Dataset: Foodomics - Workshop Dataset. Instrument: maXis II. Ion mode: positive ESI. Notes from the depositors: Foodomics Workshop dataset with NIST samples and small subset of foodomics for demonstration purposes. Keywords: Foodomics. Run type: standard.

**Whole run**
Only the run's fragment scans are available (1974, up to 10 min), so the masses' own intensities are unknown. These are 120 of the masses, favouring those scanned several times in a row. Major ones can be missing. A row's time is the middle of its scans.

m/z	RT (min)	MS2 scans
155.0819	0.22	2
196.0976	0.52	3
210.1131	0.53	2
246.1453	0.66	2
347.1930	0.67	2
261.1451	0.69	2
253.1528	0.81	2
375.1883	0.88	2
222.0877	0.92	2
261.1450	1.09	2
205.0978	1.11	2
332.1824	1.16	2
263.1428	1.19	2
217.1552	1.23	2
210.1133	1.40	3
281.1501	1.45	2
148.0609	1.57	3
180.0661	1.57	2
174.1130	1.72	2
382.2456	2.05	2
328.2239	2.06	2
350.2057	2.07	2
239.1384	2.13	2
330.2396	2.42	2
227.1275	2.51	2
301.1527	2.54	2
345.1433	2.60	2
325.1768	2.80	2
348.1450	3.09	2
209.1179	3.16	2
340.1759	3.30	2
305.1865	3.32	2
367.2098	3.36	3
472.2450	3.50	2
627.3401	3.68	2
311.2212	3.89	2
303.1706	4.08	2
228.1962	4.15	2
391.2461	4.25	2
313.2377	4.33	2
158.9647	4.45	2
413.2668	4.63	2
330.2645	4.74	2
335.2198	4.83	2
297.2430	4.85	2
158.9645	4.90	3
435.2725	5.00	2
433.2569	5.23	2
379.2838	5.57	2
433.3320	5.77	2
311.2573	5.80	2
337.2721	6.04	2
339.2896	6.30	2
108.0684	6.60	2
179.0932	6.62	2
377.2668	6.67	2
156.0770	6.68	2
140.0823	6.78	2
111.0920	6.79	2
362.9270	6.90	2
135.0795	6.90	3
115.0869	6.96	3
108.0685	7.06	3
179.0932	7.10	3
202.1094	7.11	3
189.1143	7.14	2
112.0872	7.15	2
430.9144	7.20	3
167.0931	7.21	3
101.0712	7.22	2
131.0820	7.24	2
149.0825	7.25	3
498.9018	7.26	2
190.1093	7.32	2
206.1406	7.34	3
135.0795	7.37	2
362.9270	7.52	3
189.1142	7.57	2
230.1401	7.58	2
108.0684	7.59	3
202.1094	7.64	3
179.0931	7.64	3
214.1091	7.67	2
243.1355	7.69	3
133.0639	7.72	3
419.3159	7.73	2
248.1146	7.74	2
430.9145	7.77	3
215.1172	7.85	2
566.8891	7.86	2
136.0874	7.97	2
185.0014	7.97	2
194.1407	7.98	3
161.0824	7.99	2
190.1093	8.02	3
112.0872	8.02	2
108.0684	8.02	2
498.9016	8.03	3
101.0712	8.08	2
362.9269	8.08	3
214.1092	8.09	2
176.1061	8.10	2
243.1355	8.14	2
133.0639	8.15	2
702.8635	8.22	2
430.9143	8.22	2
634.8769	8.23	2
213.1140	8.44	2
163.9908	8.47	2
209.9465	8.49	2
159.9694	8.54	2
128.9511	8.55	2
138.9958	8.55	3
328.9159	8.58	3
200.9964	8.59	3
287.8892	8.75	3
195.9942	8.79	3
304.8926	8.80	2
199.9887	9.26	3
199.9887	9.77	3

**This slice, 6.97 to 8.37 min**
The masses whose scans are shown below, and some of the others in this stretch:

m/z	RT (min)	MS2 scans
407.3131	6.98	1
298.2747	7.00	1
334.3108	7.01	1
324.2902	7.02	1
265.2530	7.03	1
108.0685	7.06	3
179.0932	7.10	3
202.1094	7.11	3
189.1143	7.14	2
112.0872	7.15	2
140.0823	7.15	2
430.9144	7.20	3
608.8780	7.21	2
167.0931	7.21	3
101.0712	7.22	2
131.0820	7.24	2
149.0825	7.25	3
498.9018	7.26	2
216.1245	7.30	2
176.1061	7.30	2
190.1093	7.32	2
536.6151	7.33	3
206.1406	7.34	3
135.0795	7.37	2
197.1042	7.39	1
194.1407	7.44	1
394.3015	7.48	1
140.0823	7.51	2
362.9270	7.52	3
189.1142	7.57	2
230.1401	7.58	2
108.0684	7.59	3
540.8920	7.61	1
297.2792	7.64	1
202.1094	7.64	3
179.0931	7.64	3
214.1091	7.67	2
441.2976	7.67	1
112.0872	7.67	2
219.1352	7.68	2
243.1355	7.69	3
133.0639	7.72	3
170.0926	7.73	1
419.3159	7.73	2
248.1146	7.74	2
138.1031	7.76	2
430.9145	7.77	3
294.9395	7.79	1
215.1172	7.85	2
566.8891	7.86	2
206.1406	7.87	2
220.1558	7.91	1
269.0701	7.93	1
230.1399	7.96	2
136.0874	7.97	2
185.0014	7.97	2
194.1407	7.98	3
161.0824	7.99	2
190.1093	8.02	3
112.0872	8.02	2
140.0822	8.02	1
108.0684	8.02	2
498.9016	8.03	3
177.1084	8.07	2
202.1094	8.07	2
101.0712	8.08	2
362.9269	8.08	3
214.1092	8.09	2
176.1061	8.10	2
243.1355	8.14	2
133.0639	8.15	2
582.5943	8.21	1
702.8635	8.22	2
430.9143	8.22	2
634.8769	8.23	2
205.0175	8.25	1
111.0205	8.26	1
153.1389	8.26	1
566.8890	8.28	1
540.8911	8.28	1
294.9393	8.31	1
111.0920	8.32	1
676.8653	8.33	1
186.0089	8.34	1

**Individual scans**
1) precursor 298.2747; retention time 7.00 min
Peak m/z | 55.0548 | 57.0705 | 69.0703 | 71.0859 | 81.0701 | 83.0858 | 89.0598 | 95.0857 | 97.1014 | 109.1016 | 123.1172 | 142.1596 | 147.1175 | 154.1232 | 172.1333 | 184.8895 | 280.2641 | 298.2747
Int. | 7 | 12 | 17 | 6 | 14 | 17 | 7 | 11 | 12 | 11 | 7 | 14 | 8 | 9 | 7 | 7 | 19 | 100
Ion formula C18H36NO2+; adduct and structure open.
Annotated peaks:
- m/z 55.0548 C4H7+
- m/z 57.0705 C4H9+
- m/z 69.0703 C5H9+
- m/z 71.0859 C5H11+
- m/z 81.0701 C6H9+
- m/z 83.0858 C6H11+
- m/z 95.0857 C7H11+
- m/z 97.1014 C7H13+
- m/z 109.1016 C8H13+
- m/z 123.1172 C9H15+
- m/z 142.1596 C9H20N+
- m/z 147.1175 C11H15+
- m/z 154.1232 C9H16NO+
- m/z 172.1333 C9H18NO2+
- m/z 280.2641 C18H34NO+ (loss of H2O)
- m/z 298.2747 C18H36NO2+ (precursor)

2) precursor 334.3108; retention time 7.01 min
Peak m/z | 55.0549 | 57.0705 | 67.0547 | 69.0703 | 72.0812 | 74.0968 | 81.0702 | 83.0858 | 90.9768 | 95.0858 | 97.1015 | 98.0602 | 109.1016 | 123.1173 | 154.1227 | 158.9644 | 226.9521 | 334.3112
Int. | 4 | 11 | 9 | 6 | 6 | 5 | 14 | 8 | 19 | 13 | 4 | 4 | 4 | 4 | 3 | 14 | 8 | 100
Ion formula C22H40NO+; adduct and structure open.
Annotated peaks:
- m/z 55.0549 C4H7+
- m/z 57.0705 C4H9+
- m/z 67.0547 C5H7+
- m/z 69.0703 C5H9+
- m/z 72.0812 C4H10N+
- m/z 74.0968 C4H12N+
- m/z 81.0702 C6H9+
- m/z 83.0858 C6H11+
- m/z 95.0858 C7H11+
- m/z 97.1015 C7H13+
- m/z 98.0602 C5H8NO+
- m/z 109.1016 C8H13+
- m/z 123.1173 C9H15+
- m/z 154.1227 C9H16NO+
- m/z 334.3112 C22H40NO+ (precursor)

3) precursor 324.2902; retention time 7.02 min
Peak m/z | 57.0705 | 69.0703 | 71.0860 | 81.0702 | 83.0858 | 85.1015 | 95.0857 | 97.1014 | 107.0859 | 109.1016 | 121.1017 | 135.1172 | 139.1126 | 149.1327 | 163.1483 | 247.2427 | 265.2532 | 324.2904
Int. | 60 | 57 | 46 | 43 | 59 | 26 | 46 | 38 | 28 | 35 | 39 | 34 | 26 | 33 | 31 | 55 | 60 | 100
Ion formula C20H38NO2+; adduct and structure open.
Annotated peaks:
- m/z 57.0705 C4H9+
- m/z 69.0703 C5H9+
- m/z 71.0860 C5H11+
- m/z 81.0702 C6H9+
- m/z 83.0858 C6H11+
- m/z 85.1015 C6H13+
- m/z 95.0857 C7H11+
- m/z 97.1014 C7H13+
- m/z 107.0859 C8H11+
- m/z 109.1016 C8H13+
- m/z 121.1017 C9H13+
- m/z 135.1172 C10H15+
- m/z 139.1126 C9H15O+
- m/z 149.1327 C11H17+
- m/z 163.1483 C12H19+
- m/z 247.2427 C18H31+ (loss of C2H7NO2)
- m/z 265.2532 C18H33O+ (loss of C2H5NO)
- m/z 324.2904 C20H38NO2+ (precursor)

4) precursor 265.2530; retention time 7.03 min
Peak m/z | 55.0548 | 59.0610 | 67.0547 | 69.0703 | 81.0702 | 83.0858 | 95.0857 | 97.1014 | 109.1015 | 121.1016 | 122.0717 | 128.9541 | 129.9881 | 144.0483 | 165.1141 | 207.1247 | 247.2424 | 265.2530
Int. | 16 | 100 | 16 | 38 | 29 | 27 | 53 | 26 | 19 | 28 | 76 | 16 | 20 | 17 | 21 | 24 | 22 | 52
Ion formula C18H33O+; adduct and structure open.

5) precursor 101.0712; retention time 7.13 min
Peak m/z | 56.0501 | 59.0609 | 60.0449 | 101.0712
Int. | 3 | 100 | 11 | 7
C4H9N2O+; most likely C4H8N2O as [M+H]+. No structure assigned.
Annotated peaks:
- m/z 59.0609 C2H7N2+ (loss of C2H2O)
- m/z 60.0449 C2H6NO+ (loss of C2H3N)
- m/z 101.0712 C4H9N2O+ (precursor)

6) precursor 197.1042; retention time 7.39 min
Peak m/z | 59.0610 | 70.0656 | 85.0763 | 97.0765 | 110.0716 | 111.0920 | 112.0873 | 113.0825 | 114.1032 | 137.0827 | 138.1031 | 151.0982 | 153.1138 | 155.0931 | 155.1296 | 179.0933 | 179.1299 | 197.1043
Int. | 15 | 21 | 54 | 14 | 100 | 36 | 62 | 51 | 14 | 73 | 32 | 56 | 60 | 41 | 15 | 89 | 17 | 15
Ion formula probably C8H13N4O2+.
Annotated peaks:
- m/z 59.0610 C2H7N2+
- m/z 70.0656 C4H8N+
- m/z 85.0763 C4H9N2+
- m/z 97.0765 C5H9N2+
- m/z 110.0716 C5H8N3+ (loss of C3H5NO2)
- m/z 111.0920 C6H11N2+ (loss of C2H2N2O2)
- m/z 112.0873 C5H10N3+ (loss of C3H3NO2)
- m/z 113.0825 C4H9N4+ (loss of C4H4O2)
- m/z 114.1032 C5H12N3+ (loss of C3HNO2)
- m/z 137.0827 C6H9N4+ (loss of C2H4O2)
- m/z 138.1031 C7H12N3+ (loss of CHNO2)
- m/z 151.0982 C7H11N4+ (loss of CH2O2)
- m/z 153.1138 C7H13N4+ (loss of CO2)
- m/z 155.0931 C6H11N4O+ (loss of C2H2O)
- m/z 179.0933 C8H11N4O+ (loss of H2O)
- m/z 197.1043 C8H13N4O2+ (precursor)

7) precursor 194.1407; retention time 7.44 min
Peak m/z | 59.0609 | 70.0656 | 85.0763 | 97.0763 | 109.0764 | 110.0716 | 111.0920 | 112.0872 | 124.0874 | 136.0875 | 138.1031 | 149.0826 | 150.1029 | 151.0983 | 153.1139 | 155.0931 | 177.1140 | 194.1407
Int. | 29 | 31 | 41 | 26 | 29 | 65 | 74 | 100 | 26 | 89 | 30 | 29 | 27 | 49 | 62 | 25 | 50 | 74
Ion formula probably C9H16N5+. A better scan would help confirm this.
Annotated peaks:
- m/z 59.0609 C2H7N2+
- m/z 70.0656 C4H8N+
- m/z 85.0763 C4H9N2+
- m/z 97.0763 C5H9N2+ (loss of C4H7N3)
- m/z 109.0764 C6H9N2+ (loss of C3H7N3)
- m/z 110.0716 C5H8N3+ (loss of C4H8N2)
- m/z 111.0920 C6H11N2+ (loss of C3H5N3)
- m/z 112.0872 C5H10N3+ (loss of C4H6N2)
- m/z 124.0874 C6H10N3+ (loss of C3H6N2)
- m/z 136.0875 C7H10N3+ (loss of C2H6N2)
- m/z 138.1031 C7H12N3+ (loss of C2H4N2)
- m/z 149.0826 C7H9N4+ (loss of C2H7N)
- m/z 150.1029 C8H12N3+ (loss of CH4N2)
- m/z 151.0983 C7H11N4+ (loss of C2H5N)
- m/z 153.1139 C7H13N4+ (loss of C2H3N)
- m/z 194.1407 C9H16N5+ (precursor)

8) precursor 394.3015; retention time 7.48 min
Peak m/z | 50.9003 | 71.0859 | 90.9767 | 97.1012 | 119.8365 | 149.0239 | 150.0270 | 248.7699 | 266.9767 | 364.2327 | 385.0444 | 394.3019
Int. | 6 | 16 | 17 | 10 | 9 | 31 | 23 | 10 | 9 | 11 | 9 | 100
Low-mass fragments fit 97.1012 C7H13+, 71.0859 C5H11+.

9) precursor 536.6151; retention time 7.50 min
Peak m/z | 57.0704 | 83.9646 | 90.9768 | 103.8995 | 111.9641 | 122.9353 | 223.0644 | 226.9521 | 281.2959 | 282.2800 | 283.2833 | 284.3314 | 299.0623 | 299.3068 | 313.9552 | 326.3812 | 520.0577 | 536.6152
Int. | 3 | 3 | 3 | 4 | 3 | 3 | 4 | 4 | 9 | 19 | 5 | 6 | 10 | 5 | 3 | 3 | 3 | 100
Low-mass fragments fit 57.0704 C4H9+.

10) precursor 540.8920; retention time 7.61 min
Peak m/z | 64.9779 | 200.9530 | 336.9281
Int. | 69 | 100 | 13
Likely inorganic or metal-containing ion.

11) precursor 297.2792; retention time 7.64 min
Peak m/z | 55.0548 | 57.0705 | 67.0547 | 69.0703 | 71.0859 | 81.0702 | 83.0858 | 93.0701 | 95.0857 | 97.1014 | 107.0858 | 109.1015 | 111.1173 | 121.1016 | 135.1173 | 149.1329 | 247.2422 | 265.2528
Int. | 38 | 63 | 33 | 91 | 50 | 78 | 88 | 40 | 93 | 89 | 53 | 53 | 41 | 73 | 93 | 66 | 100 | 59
Tentatively the lipid FA 18:1 methyl ester (C19H36O2, [M+H]+).
Annotated peaks:
- m/z 55.0548 C4H7+
- m/z 57.0705 C4H9+
- m/z 67.0547 C5H7+
- m/z 69.0703 C5H9+
- m/z 71.0859 C5H11+
- m/z 81.0702 C6H9+
- m/z 83.0858 C6H11+
- m/z 93.0701 C7H9+
- m/z 95.0857 C7H11+
- m/z 97.1014 C7H13+
- m/z 107.0858 C8H11+
- m/z 109.1015 C8H13+
- m/z 111.1173 C8H15+
- m/z 121.1016 C9H13+
- m/z 135.1173 C10H15+
- m/z 149.1329 C11H17+
- m/z 247.2422 C18H31+
- m/z 265.2528 C18H33O+ (loss of CH4O)

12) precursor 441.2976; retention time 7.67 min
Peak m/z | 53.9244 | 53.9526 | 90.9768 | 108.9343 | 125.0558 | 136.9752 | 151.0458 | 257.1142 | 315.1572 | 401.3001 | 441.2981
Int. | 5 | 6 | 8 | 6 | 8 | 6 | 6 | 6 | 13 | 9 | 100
Ion formula C26H42NaO4+; adduct and structure open. This ion alone may not settle the call.

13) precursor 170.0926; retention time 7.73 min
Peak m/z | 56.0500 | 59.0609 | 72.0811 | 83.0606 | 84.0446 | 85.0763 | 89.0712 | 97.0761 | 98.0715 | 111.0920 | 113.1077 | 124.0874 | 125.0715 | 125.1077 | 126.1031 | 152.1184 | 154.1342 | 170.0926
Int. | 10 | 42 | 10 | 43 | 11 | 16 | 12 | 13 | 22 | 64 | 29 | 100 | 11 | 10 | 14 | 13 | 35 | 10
C7H12N3O2+; most likely C7H11N3O2 as [M+H]+. No structure assigned.
Annotated peaks:
- m/z 56.0500 C3H6N+
- m/z 59.0609 C2H7N2+
- m/z 72.0811 C4H10N+ (loss of C3H2N2O2)
- m/z 83.0606 C4H7N2+ (loss of C3H5NO2)
- m/z 84.0446 C4H6NO+ (loss of C3H6N2O)
- m/z 85.0763 C4H9N2+ (loss of C3H3NO2)
- m/z 89.0712 C3H9N2O+ (loss of C4H3NO)
- m/z 97.0761 C5H9N2+ (loss of C2H3NO2)
- m/z 98.0715 C4H8N3+ (loss of C3H4O2)
- m/z 111.0920 C6H11N2+ (loss of CHNO2)
- m/z 124.0874 C6H10N3+ (loss of CH2O2)
- m/z 125.0715 C6H9N2O+ (loss of CH3NO)
- m/z 126.1031 C6H12N3+ (loss of CO2)
- m/z 170.0926 C7H12N3O2+ (precursor)
Structure candidates, most likely first:
- 1-Methyl-L-histidine, Cn1cnc(CC(N)C(=O)O)c1 as [M+H]+ 0.06
- 3-methylhistidine, C[n+]1c[nH]cc1CC(N)C(=O)O as [M+H]+ 0.06
- 2-(1H-imidazol-5-ylmethylamino)propanoic acid, CC(NCc1cnc[nH]1)C(=O)O as [M+H]+ 0.04
- other 0.84

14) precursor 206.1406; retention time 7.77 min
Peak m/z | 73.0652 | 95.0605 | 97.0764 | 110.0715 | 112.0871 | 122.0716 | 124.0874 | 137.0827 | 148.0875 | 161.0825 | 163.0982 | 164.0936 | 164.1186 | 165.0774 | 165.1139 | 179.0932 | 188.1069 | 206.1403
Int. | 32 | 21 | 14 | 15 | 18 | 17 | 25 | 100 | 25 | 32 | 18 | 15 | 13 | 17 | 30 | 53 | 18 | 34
Ion formula probably C10H16N5+.
Annotated peaks:
- m/z 95.0605 C5H7N2+
- m/z 97.0764 C5H9N2+
- m/z 110.0715 C5H8N3+ (loss of C5H8N2)
- m/z 112.0871 C5H10N3+ (loss of C5H6N2)
- m/z 122.0716 C6H8N3+ (loss of C4H8N2)
- m/z 124.0874 C6H10N3+ (loss of C4H6N2)
- m/z 137.0827 C6H9N4+ (loss of C4H7N)
- m/z 148.0875 C8H10N3+ (loss of C2H6N2)
- m/z 161.0825 C8H9N4+ (loss of C2H7N)
- m/z 163.0982 C8H11N4+ (loss of C2H5N)
- m/z 164.0936 C7H10N5+ (loss of C3H6)
- m/z 164.1186 C9H14N3+ (loss of CH2N2)
- m/z 165.1139 C8H13N4+ (loss of C2H3N)
- m/z 188.1069 C10H12N4+•
- m/z 206.1403 C10H16N5+ (precursor)

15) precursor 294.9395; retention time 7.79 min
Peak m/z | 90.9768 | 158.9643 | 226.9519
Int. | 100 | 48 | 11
Likely salt cluster ion.

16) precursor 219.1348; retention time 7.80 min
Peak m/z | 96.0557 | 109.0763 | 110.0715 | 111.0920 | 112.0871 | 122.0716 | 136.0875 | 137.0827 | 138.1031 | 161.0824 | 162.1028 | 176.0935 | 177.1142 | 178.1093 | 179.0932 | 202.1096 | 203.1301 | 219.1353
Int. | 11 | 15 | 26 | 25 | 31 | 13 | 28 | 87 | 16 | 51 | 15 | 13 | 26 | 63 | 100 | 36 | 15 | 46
Ion formula C10H15N6+; adduct and structure open.
Annotated peaks:
- m/z 96.0557 C4H6N3+
- m/z 109.0763 C6H9N2+
- m/z 110.0715 C5H8N3+
- m/z 111.0920 C6H11N2+
- m/z 112.0871 C5H10N3+
- m/z 122.0716 C6H8N3+ (loss of C4H7N3)
- m/z 136.0875 C7H10N3+ (loss of C3H5N3)
- m/z 137.0827 C6H9N4+ (loss of C4H6N2)
- m/z 138.1031 C7H12N3+ (loss of C3H3N3)
- m/z 161.0824 C8H9N4+ (loss of C2H6N2)
- m/z 162.1028 C9H12N3+ (loss of CH3N3)
- m/z 176.0935 C8H10N5+ (loss of C2H5N)
- m/z 178.1093 C8H12N5+ (loss of C2H3N)
- m/z 202.1096 C10H12N5+ (loss of NH3)
- m/z 219.1353 C10H15N6+ (precursor)

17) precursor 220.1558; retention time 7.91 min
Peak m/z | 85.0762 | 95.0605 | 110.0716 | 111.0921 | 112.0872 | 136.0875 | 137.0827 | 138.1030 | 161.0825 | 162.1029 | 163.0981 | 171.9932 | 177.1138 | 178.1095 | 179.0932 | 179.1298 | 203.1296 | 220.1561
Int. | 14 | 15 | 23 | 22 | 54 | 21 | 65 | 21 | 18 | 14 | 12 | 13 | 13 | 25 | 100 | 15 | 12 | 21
Ion formula probably C11H18N5+.
Annotated peaks:
- m/z 85.0762 C4H9N2+
- m/z 95.0605 C5H7N2+
- m/z 110.0716 C5H8N3+
- m/z 111.0921 C6H11N2+
- m/z 112.0872 C5H10N3+
- m/z 136.0875 C7H10N3+ (loss of C4H8N2)
- m/z 137.0827 C6H9N4+ (loss of C5H9N)
- m/z 138.1030 C7H12N3+ (loss of C4H6N2)
- m/z 161.0825 C8H9N4+ (loss of C3H9N)
- m/z 162.1029 C9H12N3+ (loss of C2H6N2)
- m/z 163.0981 C8H11N4+ (loss of C3H7N)
- m/z 178.1095 C8H12N5+ (loss of C3H6)
- m/z 179.1298 C9H15N4+ (loss of C2H3N)
- m/z 203.1296 C11H15N4+ (loss of NH3)
- m/z 220.1561 C11H18N5+ (precursor)

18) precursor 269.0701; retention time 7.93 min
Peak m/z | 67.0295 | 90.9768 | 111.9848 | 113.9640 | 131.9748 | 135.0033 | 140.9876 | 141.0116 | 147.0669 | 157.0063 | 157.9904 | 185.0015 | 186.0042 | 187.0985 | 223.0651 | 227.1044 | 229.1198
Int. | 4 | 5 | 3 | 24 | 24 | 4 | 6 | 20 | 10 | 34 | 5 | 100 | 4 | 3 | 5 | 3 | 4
Likely iron adduct ion: FeC9H17N4O2+.

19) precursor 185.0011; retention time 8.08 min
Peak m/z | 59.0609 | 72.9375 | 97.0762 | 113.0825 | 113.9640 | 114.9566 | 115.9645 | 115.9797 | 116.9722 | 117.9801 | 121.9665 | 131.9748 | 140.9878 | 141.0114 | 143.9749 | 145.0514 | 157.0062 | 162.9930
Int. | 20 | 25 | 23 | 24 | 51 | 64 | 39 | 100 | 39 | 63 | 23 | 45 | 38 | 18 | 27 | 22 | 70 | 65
Likely metal adduct ion.

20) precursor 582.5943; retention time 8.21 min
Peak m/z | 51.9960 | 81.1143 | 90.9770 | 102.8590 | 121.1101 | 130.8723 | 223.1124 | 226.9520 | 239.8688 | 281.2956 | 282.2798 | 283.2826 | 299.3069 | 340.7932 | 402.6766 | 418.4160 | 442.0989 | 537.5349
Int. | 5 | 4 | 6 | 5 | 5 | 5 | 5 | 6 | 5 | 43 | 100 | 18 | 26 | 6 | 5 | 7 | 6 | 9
[M+NH4]+ of C36H72N2O2; a weak lead is N-[2-(hexadecanoylamino)ethyl]octadecanamide, CCCCCCCCCCCCCCCCCC(=O)NCCNC(=O)CCCCCCCCCCCCCCC or something close to it.
Annotated peaks:
- m/z 281.2956 C18H37N2+
- m/z 282.2798 C18H36NO+
- m/z 299.3069 C18H39N2O+
- m/z 537.5349 C34H69N2O2+ (loss of C2H7N)

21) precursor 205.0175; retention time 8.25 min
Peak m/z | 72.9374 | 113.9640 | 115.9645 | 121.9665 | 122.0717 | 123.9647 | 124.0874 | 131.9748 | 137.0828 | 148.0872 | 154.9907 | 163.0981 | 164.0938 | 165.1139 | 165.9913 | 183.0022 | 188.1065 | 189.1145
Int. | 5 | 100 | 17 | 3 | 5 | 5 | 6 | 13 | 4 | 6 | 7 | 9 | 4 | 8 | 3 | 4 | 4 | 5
Likely iron adduct ion: FeC7H9N4+.

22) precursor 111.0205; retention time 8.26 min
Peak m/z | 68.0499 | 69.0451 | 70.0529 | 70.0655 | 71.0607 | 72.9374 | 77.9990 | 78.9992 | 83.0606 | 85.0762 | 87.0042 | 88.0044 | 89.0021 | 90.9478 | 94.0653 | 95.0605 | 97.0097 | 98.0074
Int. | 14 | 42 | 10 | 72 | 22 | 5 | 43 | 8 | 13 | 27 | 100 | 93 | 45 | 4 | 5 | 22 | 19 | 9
Unassigned.

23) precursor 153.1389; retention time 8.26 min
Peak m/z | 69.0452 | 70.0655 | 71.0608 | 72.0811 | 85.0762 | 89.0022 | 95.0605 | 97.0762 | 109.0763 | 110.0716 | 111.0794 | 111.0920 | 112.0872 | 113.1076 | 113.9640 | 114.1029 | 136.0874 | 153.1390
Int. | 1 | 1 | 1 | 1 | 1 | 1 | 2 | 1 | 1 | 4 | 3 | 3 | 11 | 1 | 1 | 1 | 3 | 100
Ion formula probably C9H17N2+.

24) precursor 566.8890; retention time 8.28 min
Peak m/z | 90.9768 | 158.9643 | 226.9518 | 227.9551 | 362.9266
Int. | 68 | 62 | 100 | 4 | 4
Likely salt cluster ion.

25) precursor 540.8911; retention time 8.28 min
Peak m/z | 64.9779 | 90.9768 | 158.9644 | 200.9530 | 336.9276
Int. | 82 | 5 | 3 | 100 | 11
Likely inorganic or metal-containing ion.

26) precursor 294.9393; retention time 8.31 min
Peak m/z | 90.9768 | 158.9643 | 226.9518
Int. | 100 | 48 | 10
Likely salt cluster ion.

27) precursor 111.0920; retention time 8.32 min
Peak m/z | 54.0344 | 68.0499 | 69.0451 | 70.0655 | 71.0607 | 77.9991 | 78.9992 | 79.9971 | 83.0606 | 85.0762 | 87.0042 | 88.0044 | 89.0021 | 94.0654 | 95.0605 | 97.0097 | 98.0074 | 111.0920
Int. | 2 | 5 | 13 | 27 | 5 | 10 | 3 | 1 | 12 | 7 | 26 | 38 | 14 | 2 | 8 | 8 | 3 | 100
Ion formula C6H11N2+; adduct and structure open.

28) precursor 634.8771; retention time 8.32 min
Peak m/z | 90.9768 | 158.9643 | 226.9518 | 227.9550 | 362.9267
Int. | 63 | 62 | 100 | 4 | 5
Likely salt cluster ion.

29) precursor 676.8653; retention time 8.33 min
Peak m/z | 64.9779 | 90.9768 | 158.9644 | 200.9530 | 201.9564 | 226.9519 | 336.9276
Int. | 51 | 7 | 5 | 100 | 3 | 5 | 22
Likely inorganic or metal-containing ion.

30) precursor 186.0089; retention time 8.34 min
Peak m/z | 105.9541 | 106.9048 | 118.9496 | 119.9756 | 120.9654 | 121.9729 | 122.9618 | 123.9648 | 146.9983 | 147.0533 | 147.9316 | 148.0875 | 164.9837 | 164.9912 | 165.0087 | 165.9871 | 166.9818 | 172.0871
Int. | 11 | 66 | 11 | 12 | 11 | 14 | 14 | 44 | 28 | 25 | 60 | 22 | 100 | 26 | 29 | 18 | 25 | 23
Likely inorganic or metal-containing ion.

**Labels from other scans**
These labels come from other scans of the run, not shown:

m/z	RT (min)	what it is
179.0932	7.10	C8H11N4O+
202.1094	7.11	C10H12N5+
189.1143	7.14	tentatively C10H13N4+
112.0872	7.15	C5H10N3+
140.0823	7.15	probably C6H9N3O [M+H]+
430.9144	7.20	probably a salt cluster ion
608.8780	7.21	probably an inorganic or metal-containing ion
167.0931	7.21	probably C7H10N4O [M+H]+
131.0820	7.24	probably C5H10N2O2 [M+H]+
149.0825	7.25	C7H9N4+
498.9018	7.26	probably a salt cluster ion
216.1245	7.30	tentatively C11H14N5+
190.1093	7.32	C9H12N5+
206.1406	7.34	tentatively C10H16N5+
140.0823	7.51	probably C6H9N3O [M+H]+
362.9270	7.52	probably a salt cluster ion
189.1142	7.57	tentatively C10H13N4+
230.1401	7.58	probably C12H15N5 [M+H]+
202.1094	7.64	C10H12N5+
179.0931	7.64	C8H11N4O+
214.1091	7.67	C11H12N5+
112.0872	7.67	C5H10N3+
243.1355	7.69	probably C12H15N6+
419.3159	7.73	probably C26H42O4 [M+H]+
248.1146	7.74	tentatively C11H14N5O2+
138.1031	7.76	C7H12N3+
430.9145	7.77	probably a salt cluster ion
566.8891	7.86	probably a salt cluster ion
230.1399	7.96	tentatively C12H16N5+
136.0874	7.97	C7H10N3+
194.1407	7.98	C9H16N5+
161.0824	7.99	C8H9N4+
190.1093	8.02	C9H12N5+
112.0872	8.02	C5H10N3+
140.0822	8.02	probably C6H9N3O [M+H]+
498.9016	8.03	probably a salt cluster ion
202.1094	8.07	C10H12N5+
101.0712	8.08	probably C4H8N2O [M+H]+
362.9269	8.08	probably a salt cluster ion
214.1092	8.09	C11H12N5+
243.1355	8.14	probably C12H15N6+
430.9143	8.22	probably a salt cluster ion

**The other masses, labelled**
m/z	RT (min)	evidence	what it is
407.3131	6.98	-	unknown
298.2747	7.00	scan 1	C18H36NO2+
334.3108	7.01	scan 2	C22H40NO+
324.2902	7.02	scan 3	C20H38NO2+
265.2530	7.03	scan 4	probably C18H33O+
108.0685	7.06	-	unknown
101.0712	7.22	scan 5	probably C4H8N2O [M+H]+
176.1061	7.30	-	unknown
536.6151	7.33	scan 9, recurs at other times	unknown (perhaps background, or a peak's tail)
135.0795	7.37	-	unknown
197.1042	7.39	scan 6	tentatively C8H13N4O2+
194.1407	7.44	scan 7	tentatively C9H16N5+
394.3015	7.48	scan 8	unknown
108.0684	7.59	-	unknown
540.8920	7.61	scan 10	probably an inorganic or metal-containing ion
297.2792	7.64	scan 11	tentatively FA 18:1 methyl ester, C19H36O2 [M+H]+
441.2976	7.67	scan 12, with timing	probably [M+Na]+ of the molecule that gives 419.3159 (C26H42O4)
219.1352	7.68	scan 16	C10H15N6+
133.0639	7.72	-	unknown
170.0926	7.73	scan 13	probably C7H11N3O2 [M+H]+
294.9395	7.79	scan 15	probably a salt cluster ion
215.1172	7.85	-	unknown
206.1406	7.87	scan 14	tentatively C10H16N5+
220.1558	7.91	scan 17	tentatively C11H18N5+
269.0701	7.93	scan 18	probably an iron adduct ion
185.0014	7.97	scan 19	probably a metal adduct ion
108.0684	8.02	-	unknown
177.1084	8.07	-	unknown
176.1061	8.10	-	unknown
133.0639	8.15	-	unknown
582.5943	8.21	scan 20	tentatively N-[2-(hexadecanoylamino)ethyl]octadecanamide or an isomer, C36H72N2O2 [M+NH4]+, usually a lab contaminant
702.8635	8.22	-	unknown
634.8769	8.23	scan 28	probably a salt cluster ion
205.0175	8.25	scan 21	probably an iron adduct ion
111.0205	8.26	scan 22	unknown
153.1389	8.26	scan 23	tentatively C9H17N2+
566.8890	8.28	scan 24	probably a salt cluster ion
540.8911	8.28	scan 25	probably an inorganic or metal-containing ion
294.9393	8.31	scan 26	probably a salt cluster ion
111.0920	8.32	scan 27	probably C6H11N2+
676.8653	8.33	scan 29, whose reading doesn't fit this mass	unknown
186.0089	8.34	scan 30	probably an inorganic or metal-containing ion

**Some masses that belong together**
- At 7.73 min, 2 masses probably come from one molecule, C26H42O4: 419.3159 [M+H]+ and 441.2976 [M+Na]+.